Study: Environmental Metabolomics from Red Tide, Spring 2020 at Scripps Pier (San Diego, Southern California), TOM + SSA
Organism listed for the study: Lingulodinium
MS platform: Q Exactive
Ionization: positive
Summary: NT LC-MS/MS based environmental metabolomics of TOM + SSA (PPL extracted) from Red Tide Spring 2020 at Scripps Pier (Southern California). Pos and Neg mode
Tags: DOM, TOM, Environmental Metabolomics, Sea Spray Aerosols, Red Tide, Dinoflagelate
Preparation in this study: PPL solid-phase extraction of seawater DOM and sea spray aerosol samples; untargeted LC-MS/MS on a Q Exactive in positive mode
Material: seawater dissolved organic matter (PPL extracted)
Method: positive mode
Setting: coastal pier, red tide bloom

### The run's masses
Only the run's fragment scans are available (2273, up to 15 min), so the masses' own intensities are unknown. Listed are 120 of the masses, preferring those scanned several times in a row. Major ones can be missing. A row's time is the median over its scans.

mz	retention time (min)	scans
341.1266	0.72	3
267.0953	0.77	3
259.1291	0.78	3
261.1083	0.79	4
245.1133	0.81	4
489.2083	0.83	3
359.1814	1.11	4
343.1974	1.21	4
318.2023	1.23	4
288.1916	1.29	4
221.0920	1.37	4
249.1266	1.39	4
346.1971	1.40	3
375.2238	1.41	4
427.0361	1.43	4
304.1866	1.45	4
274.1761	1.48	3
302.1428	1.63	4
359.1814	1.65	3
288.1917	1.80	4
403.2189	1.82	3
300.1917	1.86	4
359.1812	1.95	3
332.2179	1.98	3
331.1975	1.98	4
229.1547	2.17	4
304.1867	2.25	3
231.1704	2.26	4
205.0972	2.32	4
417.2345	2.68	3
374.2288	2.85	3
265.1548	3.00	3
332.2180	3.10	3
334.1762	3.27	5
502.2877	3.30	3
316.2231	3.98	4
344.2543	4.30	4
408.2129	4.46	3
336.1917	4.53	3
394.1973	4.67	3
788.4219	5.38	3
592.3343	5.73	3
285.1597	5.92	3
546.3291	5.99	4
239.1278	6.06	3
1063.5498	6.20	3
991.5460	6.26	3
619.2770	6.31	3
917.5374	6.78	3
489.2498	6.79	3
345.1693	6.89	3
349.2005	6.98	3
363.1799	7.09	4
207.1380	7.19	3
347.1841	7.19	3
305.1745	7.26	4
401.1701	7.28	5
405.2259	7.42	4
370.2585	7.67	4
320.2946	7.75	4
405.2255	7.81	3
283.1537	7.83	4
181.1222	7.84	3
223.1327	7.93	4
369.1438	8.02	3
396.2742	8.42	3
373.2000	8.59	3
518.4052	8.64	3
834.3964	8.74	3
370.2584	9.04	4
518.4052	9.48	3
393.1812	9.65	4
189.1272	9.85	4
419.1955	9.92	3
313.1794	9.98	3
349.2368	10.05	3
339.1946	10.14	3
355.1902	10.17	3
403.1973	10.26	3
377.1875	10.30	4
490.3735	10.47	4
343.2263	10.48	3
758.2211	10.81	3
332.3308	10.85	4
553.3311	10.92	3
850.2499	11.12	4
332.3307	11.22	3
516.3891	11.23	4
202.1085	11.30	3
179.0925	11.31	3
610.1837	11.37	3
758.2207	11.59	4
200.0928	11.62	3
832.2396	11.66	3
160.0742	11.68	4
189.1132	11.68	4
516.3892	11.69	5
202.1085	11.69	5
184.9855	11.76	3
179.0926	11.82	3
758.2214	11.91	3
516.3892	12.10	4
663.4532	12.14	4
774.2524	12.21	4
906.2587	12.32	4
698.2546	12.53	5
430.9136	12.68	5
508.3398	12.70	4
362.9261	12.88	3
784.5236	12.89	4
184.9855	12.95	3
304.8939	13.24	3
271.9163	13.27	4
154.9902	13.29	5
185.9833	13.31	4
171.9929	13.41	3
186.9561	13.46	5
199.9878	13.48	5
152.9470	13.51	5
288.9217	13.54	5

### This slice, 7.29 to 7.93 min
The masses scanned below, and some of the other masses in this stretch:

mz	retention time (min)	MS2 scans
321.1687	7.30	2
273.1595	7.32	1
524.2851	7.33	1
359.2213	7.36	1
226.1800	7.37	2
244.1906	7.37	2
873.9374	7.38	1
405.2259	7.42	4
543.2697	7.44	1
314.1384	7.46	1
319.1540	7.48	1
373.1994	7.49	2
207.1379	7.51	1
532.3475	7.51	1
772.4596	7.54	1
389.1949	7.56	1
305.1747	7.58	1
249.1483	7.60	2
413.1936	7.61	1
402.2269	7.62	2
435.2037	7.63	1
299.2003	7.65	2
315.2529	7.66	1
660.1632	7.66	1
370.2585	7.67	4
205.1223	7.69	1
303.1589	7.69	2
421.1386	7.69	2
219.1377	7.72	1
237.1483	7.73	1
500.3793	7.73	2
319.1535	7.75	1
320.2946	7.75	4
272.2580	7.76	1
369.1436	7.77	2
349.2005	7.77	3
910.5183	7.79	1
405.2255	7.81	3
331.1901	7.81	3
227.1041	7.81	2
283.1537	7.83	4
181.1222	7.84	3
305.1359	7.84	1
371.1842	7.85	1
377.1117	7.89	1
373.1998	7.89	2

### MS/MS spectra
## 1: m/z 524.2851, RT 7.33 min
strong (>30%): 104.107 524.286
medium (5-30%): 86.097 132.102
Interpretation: Formula candidates: C27H42NO9+, score 0.90. Low-mass fragments fit 132.102 C6H14NO2+, 104.107 C5H14NO+, 86.097 C5H12N+. Commonly read as 104.107 (choline), though other structures fit.

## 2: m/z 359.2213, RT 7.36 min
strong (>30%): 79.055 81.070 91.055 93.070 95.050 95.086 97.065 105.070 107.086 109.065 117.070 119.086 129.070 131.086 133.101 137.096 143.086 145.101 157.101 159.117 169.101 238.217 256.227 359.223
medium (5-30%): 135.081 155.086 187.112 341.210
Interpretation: Ion C22H31O4+, likely [M+H]+ of C22H30O4; structure open.
Peak assignments:
- m/z 79.055 C6H7+
- m/z 81.070 C6H9+
- m/z 91.055 C7H7+
- m/z 93.070 C7H9+
- m/z 95.050 C6H7O+
- m/z 95.086 C7H11+
- m/z 97.065 C6H9O+
- m/z 105.070 C8H9+
- m/z 107.086 C8H11+
- m/z 109.065 C7H9O+
- m/z 117.070 C9H9+
- m/z 119.086 C9H11+
- m/z 129.070 C10H9+
- m/z 131.086 C10H11+
- m/z 133.101 C10H13+
- m/z 135.081 C9H11O+
- m/z 137.096 C9H13O+
- m/z 143.086 C11H11+
- m/z 145.101 C11H13+
- m/z 155.086 C12H11+
- m/z 157.101 C12H13+
- m/z 159.117 C12H15+
- m/z 169.101 C13H13+
- m/z 187.112 C13H15O+
- m/z 359.223 C22H31O4+ (precursor)
Chance of each structure for C22H30O4 [M+H]+:
- Canrenoic acid, CC12CCC(=O)C=C1C=CC1C2CCC2(C)C1CCC2(O)CCC(=O)O (24%)
- 13-epi-13-J4-NeuroP, CCC1C(=O)C=CC1C=CC(O)CC=CCC=CCC=CCCC(=O)O (4%)
- other (72%)

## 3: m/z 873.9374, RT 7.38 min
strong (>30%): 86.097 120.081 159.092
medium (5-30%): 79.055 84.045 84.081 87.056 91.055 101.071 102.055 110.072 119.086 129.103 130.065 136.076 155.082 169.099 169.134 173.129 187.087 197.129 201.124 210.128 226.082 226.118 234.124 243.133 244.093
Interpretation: Low-mass fragments fit 173.129 C8H17N2O2+, 169.134 C9H17N2O+, 159.092 C10H11N2+, 155.082 C7H11N2O2+, 136.076 C8H10NO+, 130.065 C9H8N+, 119.086 C9H11+, 110.072 C5H8N3+, 102.055 C4H8NO2+, 101.071 C4H9N2O+, 91.055 C7H7+, 87.056 C3H7N2O+, 86.097 C5H12N+, 84.081 C5H10N+, 84.045 C4H6NO+, 79.055 C6H7+. Commonly read as 159.092 (tryptophan immonium), 86.097 (leucine or isoleucine immonium), 84.045 (glutamate or glutamine fragment), though other structures fit.

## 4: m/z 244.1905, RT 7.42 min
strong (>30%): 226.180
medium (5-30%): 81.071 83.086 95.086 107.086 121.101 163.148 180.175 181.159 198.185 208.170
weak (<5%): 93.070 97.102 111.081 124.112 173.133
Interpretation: Ion C13H26NO3+, likely [M+H]+ of C13H25NO3; structure open. Class: Fatty Acyls.
Peak assignments:
- m/z 81.071 C6H9+
- m/z 83.086 C6H11+
- m/z 95.086 C7H11+
- m/z 97.102 C7H13+
- m/z 107.086 C8H11+
- m/z 121.101 C9H13+
- m/z 163.148 C12H19+
- m/z 173.133 C13H17+
- m/z 180.175 C12H22N+ (CH2O2 + H2O lost)
- m/z 181.159 C12H21O+ (CH5NO2 lost)
- m/z 198.185 C12H24NO+ (CH2O2 lost)
- m/z 208.170 C13H22NO+ (2 H2O lost)
- m/z 226.180 C13H24NO2+ (H2O lost)
Chance of each structure for C13H25NO3 [M+H]+:
- 13-amino-13-oxotridecanoic acid, NC(=O)CCCCCCCCCCCC(=O)O (in silico) (21%)
- other (79%)

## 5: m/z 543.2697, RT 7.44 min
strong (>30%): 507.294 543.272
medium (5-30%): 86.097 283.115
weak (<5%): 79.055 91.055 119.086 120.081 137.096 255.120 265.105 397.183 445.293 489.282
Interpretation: Ion formula probably C26H45ClNaO8+.
Peak assignments:
- m/z 283.115 C12H20NaO6+
- m/z 507.294 C26H44NaO8+ (HCl lost)
- m/z 543.272 C26H45ClNaO8+ (precursor)

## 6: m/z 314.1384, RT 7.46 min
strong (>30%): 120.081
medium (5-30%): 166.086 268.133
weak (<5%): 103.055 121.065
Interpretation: Ion C18H20NO4+, likely [M+H]+ of C18H19NO4; structure open.
Peak assignments:
- m/z 166.086 C9H12NO2+
- m/z 268.133 C17H18NO2+ (CH2O2 lost)
Chance of each structure for C18H19NO4 [M+H]+:
- O=C(NC(Cc1ccccc1)C(=O)O)C(O)Cc1ccccc1 (in silico) (14%)
- O=C(O)C(Cc1ccccc1)NC1OC(=O)C2C3C=CC(C3)C12 (5%)
- other (81%)

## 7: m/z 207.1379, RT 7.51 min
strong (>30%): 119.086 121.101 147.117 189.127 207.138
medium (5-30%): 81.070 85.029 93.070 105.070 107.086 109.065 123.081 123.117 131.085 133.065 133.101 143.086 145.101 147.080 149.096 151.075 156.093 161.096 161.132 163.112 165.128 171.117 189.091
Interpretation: Composition C13H19O2+; not identified further.
Peak assignments:
- m/z 81.070 C6H9+
- m/z 85.029 C4H5O2+
- m/z 93.070 C7H9+
- m/z 105.070 C8H9+
- m/z 107.086 C8H11+
- m/z 109.065 C7H9O+ (C6H10O lost)
- m/z 119.086 C9H11+ (C4H8O2 lost)
- m/z 121.101 C9H13+ (C4H6O2 lost)
- m/z 123.081 C8H11O+ (C5H8O lost)
- m/z 123.117 C9H15+ (C4H4O2 lost)
- m/z 131.085 C10H11+ (C3H8O2 lost)
- m/z 133.065 C9H9O+ (C4H10O lost)
- m/z 133.101 C10H13+ (C3H6O2 lost)
- m/z 143.086 C11H11+
- m/z 145.101 C11H13+ (C2H6O2 lost)
- m/z 147.080 C10H11O+ (C3H8O lost)
- m/z 147.117 C11H15+ (C2H4O2 lost)
- m/z 149.096 C10H13O+ (C3H6O lost)
- m/z 151.075 C9H11O2+ (C4H8 lost)
- m/z 156.093 C12H12+•
- m/z 161.096 C11H13O+ (C2H6O lost)
- m/z 161.132 C12H17+ (CH2O2 lost)
- m/z 163.112 C11H15O+ (C2H4O lost)
- m/z 165.128 C11H17O+ (C2H2O lost)
- m/z 171.117 C13H15+ (2 H2O lost)
- m/z 189.127 C13H17O+ (H2O lost)
- m/z 207.138 C13H19O2+ (precursor)

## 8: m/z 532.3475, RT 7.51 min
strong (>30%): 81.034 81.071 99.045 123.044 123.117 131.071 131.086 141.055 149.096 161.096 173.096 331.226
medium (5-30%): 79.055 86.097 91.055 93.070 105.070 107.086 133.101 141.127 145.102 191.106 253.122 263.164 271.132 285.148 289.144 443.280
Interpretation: Ion C27H50NO9+, likely [M+NH4]+ of C27H46O9; structure open.
Peak assignments:
- m/z 79.055 C6H7+
- m/z 81.034 C5H5O+
- m/z 81.071 C6H9+
- m/z 91.055 C7H7+
- m/z 93.070 C7H9+
- m/z 99.045 C5H7O2+
- m/z 105.070 C8H9+
- m/z 107.086 C8H11+
- m/z 123.044 C7H7O2+
- m/z 123.117 C9H15+
- m/z 131.071 C6H11O3+
- m/z 131.086 C10H11+
- m/z 133.101 C10H13+
- m/z 141.055 C7H9O3+
- m/z 141.127 C9H17O+
- m/z 145.102 C11H13+
- m/z 149.096 C10H13O+
- m/z 161.096 C11H13O+
- m/z 173.096 C12H13O+
- m/z 191.106 C12H15O2+
- m/z 253.122 C17H17O2+
- m/z 263.164 C16H23O3+
- m/z 289.144 C17H21O4+
- m/z 443.280 C27H39O5+

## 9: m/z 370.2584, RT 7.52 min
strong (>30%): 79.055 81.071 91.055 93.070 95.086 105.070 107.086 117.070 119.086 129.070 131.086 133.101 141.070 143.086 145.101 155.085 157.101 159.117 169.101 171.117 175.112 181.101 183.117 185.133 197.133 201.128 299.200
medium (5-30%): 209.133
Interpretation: Composition C20H36NO5+; not identified further.
Peak assignments:
- m/z 79.055 C6H7+
- m/z 81.071 C6H9+
- m/z 91.055 C7H7+
- m/z 93.070 C7H9+
- m/z 95.086 C7H11+
- m/z 105.070 C8H9+
- m/z 107.086 C8H11+
- m/z 117.070 C9H9+
- m/z 119.086 C9H11+
- m/z 129.070 C10H9+
- m/z 131.086 C10H11+
- m/z 133.101 C10H13+
- m/z 141.070 C11H9+
- m/z 143.086 C11H11+
- m/z 145.101 C11H13+
- m/z 155.085 C12H11+
- m/z 157.101 C12H13+
- m/z 159.117 C12H15+
- m/z 169.101 C13H13+
- m/z 171.117 C13H15+
- m/z 175.112 C12H15O+
- m/z 181.101 C14H13+
- m/z 183.117 C14H15+
- m/z 185.133 C14H17+
- m/z 197.133 C15H17+
- m/z 201.128 C14H17O+

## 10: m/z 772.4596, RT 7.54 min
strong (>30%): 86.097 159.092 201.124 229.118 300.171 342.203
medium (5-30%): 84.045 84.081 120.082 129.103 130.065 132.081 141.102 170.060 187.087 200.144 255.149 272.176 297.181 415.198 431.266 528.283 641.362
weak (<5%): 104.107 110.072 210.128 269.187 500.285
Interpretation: Ion C39H62N7O9+, likely [M+H]+ of C39H61N7O9; structure open. Class: Polypeptides.
Peak assignments:
- m/z 84.045 C4H6NO+
- m/z 84.081 C5H10N+
- m/z 86.097 C5H12N+
- m/z 104.107 C5H14NO+
- m/z 110.072 C5H8N3+
- m/z 130.065 C9H8N+
- m/z 132.081 C9H10N+
- m/z 141.102 C7H13N2O+
- m/z 159.092 C10H11N2+
- m/z 170.060 C11H8NO+
- m/z 187.087 C11H11N2O+
- m/z 200.144 C14H18N+
- m/z 201.124 C9H17N2O3+
- m/z 210.128 C15H16N+
- m/z 229.118 C10H17N2O4+
- m/z 255.149 C16H19N2O+
- m/z 269.187 C14H25N2O3+
- m/z 272.176 C16H22N3O+
- m/z 297.181 C15H25N2O4+
- m/z 300.171 C17H22N3O2+
- m/z 342.203 C16H28N3O5+
- m/z 528.283 C27H38N5O6+

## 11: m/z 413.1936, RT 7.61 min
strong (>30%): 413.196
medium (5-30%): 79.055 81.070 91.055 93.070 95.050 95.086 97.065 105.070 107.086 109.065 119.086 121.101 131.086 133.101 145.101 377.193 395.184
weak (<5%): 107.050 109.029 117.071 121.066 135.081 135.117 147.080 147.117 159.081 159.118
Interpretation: Ion formula probably C22H30NaO6+.
Peak assignments:
- m/z 79.055 C6H7+
- m/z 81.070 C6H9+
- m/z 91.055 C7H7+
- m/z 93.070 C7H9+
- m/z 95.050 C6H7O+
- m/z 95.086 C7H11+
- m/z 97.065 C6H9O+
- m/z 105.070 C8H9+
- m/z 107.050 C7H7O+
- m/z 107.086 C8H11+
- m/z 109.029 C6H5O2+
- m/z 109.065 C7H9O+
- m/z 117.071 C9H9+
- m/z 119.086 C9H11+
- m/z 121.066 C8H9O+
- m/z 121.101 C9H13+
- m/z 131.086 C10H11+
- m/z 133.101 C10H13+
- m/z 135.081 C9H11O+
- m/z 135.117 C10H15+
- m/z 145.101 C11H13+
- m/z 147.080 C10H11O+
- m/z 147.117 C11H15+
- m/z 159.081 C11H11O+
- m/z 159.118 C12H15+
- m/z 395.184 C22H28NaO5+ (H2O lost)
- m/z 413.196 C22H30NaO6+ (precursor)

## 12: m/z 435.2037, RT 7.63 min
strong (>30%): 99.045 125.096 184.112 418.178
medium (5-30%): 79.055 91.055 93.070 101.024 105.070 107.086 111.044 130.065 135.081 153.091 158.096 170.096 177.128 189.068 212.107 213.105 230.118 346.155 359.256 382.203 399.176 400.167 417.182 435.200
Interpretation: Formula candidates: C21H28FN4O5+, score 0.72; C27H28N2NaO2+, score 0.15; C23H32ClN2O4+, score 0.13. Under C21H28FN4O5+: assigned product ions: 418.178 C21H25FN3O5+, 400.167 C21H23FN3O4+, 346.155 C21H20N3O2+, 230.118 C14H16NO2+, 213.105 C10H14FN2O2+, 212.107 C14H14NO+, 189.068 C7H10FN2O3+, 184.112 C13H14N+, 177.128 C12H17O+, 170.096 C12H12N+, 158.096 C11H12N+, 153.091 C9H13O2+, 135.081 C9H11O+, 130.065 C9H8N+, 125.096 C8H13O+, 111.044 C6H7O2+, 101.024 C4H5O3+, 99.045 C5H7O2+. Mass differences fit NH3 to 418.178.

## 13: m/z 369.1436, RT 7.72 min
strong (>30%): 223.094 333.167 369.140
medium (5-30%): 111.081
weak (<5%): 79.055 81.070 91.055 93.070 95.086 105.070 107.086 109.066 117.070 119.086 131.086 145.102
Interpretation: Mass differences fit HCl to 333.167. Low-mass fragments fit 111.081 C7H11O+.

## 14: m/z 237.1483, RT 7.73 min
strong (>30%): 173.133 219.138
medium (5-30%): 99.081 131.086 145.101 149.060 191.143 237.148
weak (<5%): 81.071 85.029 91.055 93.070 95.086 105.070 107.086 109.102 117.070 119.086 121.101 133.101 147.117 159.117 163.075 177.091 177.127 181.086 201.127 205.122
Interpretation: Ion C14H21O3+, likely [M+H]+ of C14H20O3; structure open.
Peak assignments:
- m/z 99.081 C6H11O+
- m/z 107.086 C8H11+
- m/z 119.086 C9H11+
- m/z 131.086 C10H11+
- m/z 145.101 C11H13+ (C3H8O3 lost)
- m/z 149.060 C9H9O2+ (C5H12O lost)
- m/z 173.133 C13H17+ (CH2O2 + H2O lost)
- m/z 191.143 C13H19O+ (CH2O2 lost)
- m/z 219.138 C14H19O2+ (H2O lost)
- m/z 237.148 C14H21O3+ (precursor)

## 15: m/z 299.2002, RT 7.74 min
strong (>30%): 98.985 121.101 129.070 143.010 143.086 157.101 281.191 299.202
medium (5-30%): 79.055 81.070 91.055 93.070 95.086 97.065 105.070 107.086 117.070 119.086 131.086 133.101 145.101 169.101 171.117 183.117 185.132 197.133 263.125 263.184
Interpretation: Composition C20H27O2+; not identified further.
Peak assignments:
- m/z 79.055 C6H7+
- m/z 81.070 C6H9+
- m/z 91.055 C7H7+
- m/z 93.070 C7H9+
- m/z 95.086 C7H11+
- m/z 97.065 C6H9O+
- m/z 105.070 C8H9+
- m/z 107.086 C8H11+
- m/z 117.070 C9H9+
- m/z 119.086 C9H11+
- m/z 121.101 C9H13+
- m/z 129.070 C10H9+
- m/z 131.086 C10H11+
- m/z 133.101 C10H13+
- m/z 143.086 C11H11+
- m/z 145.101 C11H13+
- m/z 157.101 C12H13+
- m/z 169.101 C13H13+
- m/z 171.117 C13H15+
- m/z 183.117 C14H15+
- m/z 185.132 C14H17+
- m/z 197.133 C15H17+
- m/z 281.191 C20H25O+ (H2O lost)
- m/z 299.202 C20H27O2+ (precursor)

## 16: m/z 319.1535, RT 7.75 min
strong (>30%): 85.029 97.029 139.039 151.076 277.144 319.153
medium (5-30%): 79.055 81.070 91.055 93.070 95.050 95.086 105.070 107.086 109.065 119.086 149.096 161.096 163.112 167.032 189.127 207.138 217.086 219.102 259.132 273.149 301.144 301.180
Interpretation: Composition C18H23O5+; not identified further.
Peak assignments:
- m/z 79.055 C6H7+
- m/z 81.070 C6H9+
- m/z 85.029 C4H5O2+
- m/z 91.055 C7H7+
- m/z 93.070 C7H9+
- m/z 95.050 C6H7O+
- m/z 95.086 C7H11+
- m/z 97.029 C5H5O2+
- m/z 105.070 C8H9+
- m/z 107.086 C8H11+
- m/z 109.065 C7H9O+
- m/z 119.086 C9H11+
- m/z 139.039 C7H7O3+
- m/z 149.096 C10H13O+
- m/z 151.076 C9H11O2+
- m/z 161.096 C11H13O+
- m/z 163.112 C11H15O+
- m/z 189.127 C13H17O+
- m/z 207.138 C13H19O2+
- m/z 217.086 C13H13O3+
- m/z 219.102 C13H15O3+
- m/z 273.149 C17H21O3+ (CH2O2 lost)
- m/z 277.144 C16H21O4+ (C2H2O lost)
- m/z 301.144 C18H21O4+ (H2O lost)
- m/z 319.153 C18H23O5+ (precursor)

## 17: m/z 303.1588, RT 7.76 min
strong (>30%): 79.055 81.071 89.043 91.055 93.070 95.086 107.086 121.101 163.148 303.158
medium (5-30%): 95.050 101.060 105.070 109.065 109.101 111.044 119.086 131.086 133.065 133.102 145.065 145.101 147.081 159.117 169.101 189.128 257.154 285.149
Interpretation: Composition C18H23O4+; not identified further.
Peak assignments:
- m/z 79.055 C6H7+
- m/z 81.071 C6H9+
- m/z 91.055 C7H7+
- m/z 93.070 C7H9+
- m/z 95.050 C6H7O+
- m/z 95.086 C7H11+
- m/z 101.060 C5H9O2+
- m/z 105.070 C8H9+
- m/z 107.086 C8H11+
- m/z 109.065 C7H9O+
- m/z 109.101 C8H13+
- m/z 111.044 C6H7O2+
- m/z 119.086 C9H11+
- m/z 121.101 C9H13+
- m/z 131.086 C10H11+
- m/z 133.065 C9H9O+
- m/z 133.102 C10H13+
- m/z 145.065 C10H9O+
- m/z 145.101 C11H13+
- m/z 147.081 C10H11O+
- m/z 159.117 C12H15+
- m/z 163.148 C12H19+
- m/z 169.101 C13H13+
- m/z 189.128 C13H17O+
- m/z 257.154 C17H21O2+ (CH2O2 lost)
- m/z 285.149 C18H21O3+ (H2O lost)
- m/z 303.158 C18H23O4+ (precursor)

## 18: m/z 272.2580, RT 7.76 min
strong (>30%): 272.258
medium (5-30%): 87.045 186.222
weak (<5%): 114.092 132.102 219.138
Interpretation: Likely 3-carboxypropyl-decyl-dimethylazanium, CCCCCCCCCC[N+](C)(C)CCCC(=O)O or a close isomer (C16H34NO2, [M]+). Class: Fatty Acyls.
Peak assignments:
- m/z 87.045 C4H7O2+
- m/z 132.102 C6H14NO2+
- m/z 186.222 C12H28N+ (C4H6O2 lost)
- m/z 272.258 C16H34NO2+ (precursor)

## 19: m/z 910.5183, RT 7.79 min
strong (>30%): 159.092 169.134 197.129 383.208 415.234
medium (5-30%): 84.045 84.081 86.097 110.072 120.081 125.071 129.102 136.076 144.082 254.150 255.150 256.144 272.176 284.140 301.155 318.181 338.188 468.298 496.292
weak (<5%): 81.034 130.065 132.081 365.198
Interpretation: Ion formula probably C49H68N9O8+.
Peak assignments:
- m/z 81.034 C5H5O+
- m/z 84.045 C4H6NO+
- m/z 84.081 C5H10N+
- m/z 86.097 C5H12N+
- m/z 110.072 C5H8N3+
- m/z 125.071 C6H9N2O+
- m/z 130.065 C9H8N+
- m/z 132.081 C9H10N+
- m/z 136.076 C8H10NO+
- m/z 144.082 C10H10N+
- m/z 159.092 C10H11N2+
- m/z 169.134 C9H17N2O+
- m/z 197.129 C10H17N2O2+
- m/z 254.150 C12H20N3O3+
- m/z 255.150 C16H19N2O+
- m/z 256.144 C15H18N3O+
- m/z 272.176 C16H22N3O+
- m/z 284.140 C16H18N3O2+
- m/z 301.155 C17H21N2O3+
- m/z 318.181 C17H24N3O3+
- m/z 338.188 C20H24N3O2+
- m/z 365.198 C21H25N4O2+
- m/z 468.298 C26H38N5O3+

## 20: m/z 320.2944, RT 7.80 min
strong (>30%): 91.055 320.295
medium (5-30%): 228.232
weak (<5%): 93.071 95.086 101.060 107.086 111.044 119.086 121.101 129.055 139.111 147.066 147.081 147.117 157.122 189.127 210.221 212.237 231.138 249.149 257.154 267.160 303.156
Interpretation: Ion C21H38NO+, likely [M]+ of C21H38NO; structure open. Class: Benzene and substituted derivatives. This scan alone may not settle the call.
Peak assignments:
- m/z 91.055 C7H7+
- m/z 121.101 C9H13+
- m/z 139.111 C9H15O+
- m/z 212.237 C14H30N+
- m/z 228.232 C14H30NO+ (C7H8 lost)
- m/z 320.295 C21H38NO+ (precursor)
Chance of each structure for C21H38NO [M]+:
- benzyl-(2-hydroxydodecyl)-dimethylazanium, CCCCCCCCCCC(O)C[N+](C)(C)Cc1ccccc1 (33%)
- other (67%)

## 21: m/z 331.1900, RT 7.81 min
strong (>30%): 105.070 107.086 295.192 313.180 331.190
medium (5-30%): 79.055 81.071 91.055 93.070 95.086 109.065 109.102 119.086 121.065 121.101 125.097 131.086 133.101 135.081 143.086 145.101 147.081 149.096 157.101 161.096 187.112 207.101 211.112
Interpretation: Composition C20H27O4+; not identified further.
Peak assignments:
- m/z 79.055 C6H7+
- m/z 81.071 C6H9+
- m/z 91.055 C7H7+
- m/z 93.070 C7H9+
- m/z 95.086 C7H11+
- m/z 105.070 C8H9+
- m/z 107.086 C8H11+
- m/z 109.065 C7H9O+
- m/z 109.102 C8H13+
- m/z 119.086 C9H11+
- m/z 121.065 C8H9O+
- m/z 121.101 C9H13+
- m/z 125.097 C8H13O+
- m/z 131.086 C10H11+
- m/z 133.101 C10H13+
- m/z 135.081 C9H11O+
- m/z 143.086 C11H11+
- m/z 145.101 C11H13+
- m/z 147.081 C10H11O+
- m/z 149.096 C10H13O+
- m/z 157.101 C12H13+
- m/z 161.096 C11H13O+
- m/z 187.112 C13H15O+
- m/z 211.112 C15H15O+
- m/z 313.180 C20H25O3+ (H2O lost)
- m/z 331.190 C20H27O4+ (precursor)

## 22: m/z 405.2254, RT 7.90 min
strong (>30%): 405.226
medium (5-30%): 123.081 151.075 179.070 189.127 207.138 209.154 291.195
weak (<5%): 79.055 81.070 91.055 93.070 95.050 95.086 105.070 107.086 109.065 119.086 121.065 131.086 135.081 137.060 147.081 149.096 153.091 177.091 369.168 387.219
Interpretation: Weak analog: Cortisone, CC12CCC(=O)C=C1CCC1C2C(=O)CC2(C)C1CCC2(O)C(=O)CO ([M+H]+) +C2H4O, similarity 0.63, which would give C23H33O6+. Formula candidates: C23H33O6+, score 0.35. Low-mass fragments fit 149.096 C10H13O+, 135.081 C9H11O+, 131.086 C10H11+, 123.081 C8H11O+, 121.065 C8H9O+, 119.086 C9H11+, 109.065 C7H9O+, 107.086 C8H11+, 105.070 C8H9+, 95.086 C7H11+, 95.050 C6H7O+, 93.070 C7H9+, 91.055 C7H7+, 81.070 C6H9+. Commonly read as 91.055 (benzyl or tropylium), though other structures fit.

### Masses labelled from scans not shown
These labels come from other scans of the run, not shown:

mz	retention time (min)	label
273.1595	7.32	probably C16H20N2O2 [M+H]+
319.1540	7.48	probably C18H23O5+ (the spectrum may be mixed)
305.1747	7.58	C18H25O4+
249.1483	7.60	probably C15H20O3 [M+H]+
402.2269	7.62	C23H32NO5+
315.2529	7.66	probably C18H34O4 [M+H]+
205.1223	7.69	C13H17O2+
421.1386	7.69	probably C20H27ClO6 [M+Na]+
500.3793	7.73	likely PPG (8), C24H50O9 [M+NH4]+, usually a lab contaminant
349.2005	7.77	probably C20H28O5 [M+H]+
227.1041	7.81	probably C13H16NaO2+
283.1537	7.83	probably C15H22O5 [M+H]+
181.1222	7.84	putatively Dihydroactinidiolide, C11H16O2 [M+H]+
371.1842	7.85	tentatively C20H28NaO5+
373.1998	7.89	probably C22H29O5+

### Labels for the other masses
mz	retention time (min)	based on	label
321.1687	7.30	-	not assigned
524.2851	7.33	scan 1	not assigned
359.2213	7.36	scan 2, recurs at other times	probably C22H30O4 [M+H]+ (perhaps background, or a peak's tail)
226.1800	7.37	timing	probably [M+H-H2O]+ of the molecule that gives 244.1906 (C13H25NO3)
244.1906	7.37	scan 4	probably C13H25NO3 [M+H]+
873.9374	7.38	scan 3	not assigned
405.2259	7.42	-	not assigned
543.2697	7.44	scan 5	tentatively C26H45ClNaO8+
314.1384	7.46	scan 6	probably C18H19NO4 [M+H]+
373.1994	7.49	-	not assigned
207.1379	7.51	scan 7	C13H19O2+
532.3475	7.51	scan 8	probably C27H46O9 [M+NH4]+
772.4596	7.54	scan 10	probably C39H61N7O9 [M+H]+
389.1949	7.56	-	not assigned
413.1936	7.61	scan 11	tentatively C22H30NaO6+
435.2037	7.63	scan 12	not assigned
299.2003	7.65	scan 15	C20H27O2+
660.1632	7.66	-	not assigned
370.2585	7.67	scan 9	C20H36NO5+
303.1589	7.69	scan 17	C18H23O4+
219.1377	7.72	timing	probably [M+H-H2O]+ of the molecule that gives 237.1483 (C14H20O3)
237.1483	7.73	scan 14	probably C14H20O3 [M+H]+
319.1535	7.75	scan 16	C18H23O5+
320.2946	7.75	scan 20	probably C21H38NO [M]+
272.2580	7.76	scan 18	likely 3-carboxypropyl-decyl-dimethylazanium or an isomer, C16H34NO2 [M]+, usually a lab contaminant
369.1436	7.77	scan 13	not assigned
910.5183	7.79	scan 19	tentatively C49H68N9O8+
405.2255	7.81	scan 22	not assigned
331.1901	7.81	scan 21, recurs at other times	C20H27O4+ (perhaps background, or a peak's tail)
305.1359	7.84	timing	probably [M+Na]+ of the molecule that gives 283.1537 (C15H22O5)
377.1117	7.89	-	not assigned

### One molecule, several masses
- At 7.37 min, 2 masses probably come from one molecule, C13H25NO3: 244.1906 [M+H]+ and 226.1800 [M+H-H2O]+.
- At 7.73 min, 2 masses probably come from one molecule, C14H20O3: 237.1483 [M+H]+ and 219.1377 [M+H-H2O]+.
- At 7.83 min, 2 masses probably come from one molecule, C15H22O5: 283.1537 [M+H]+ and 305.1359 [M+Na]+.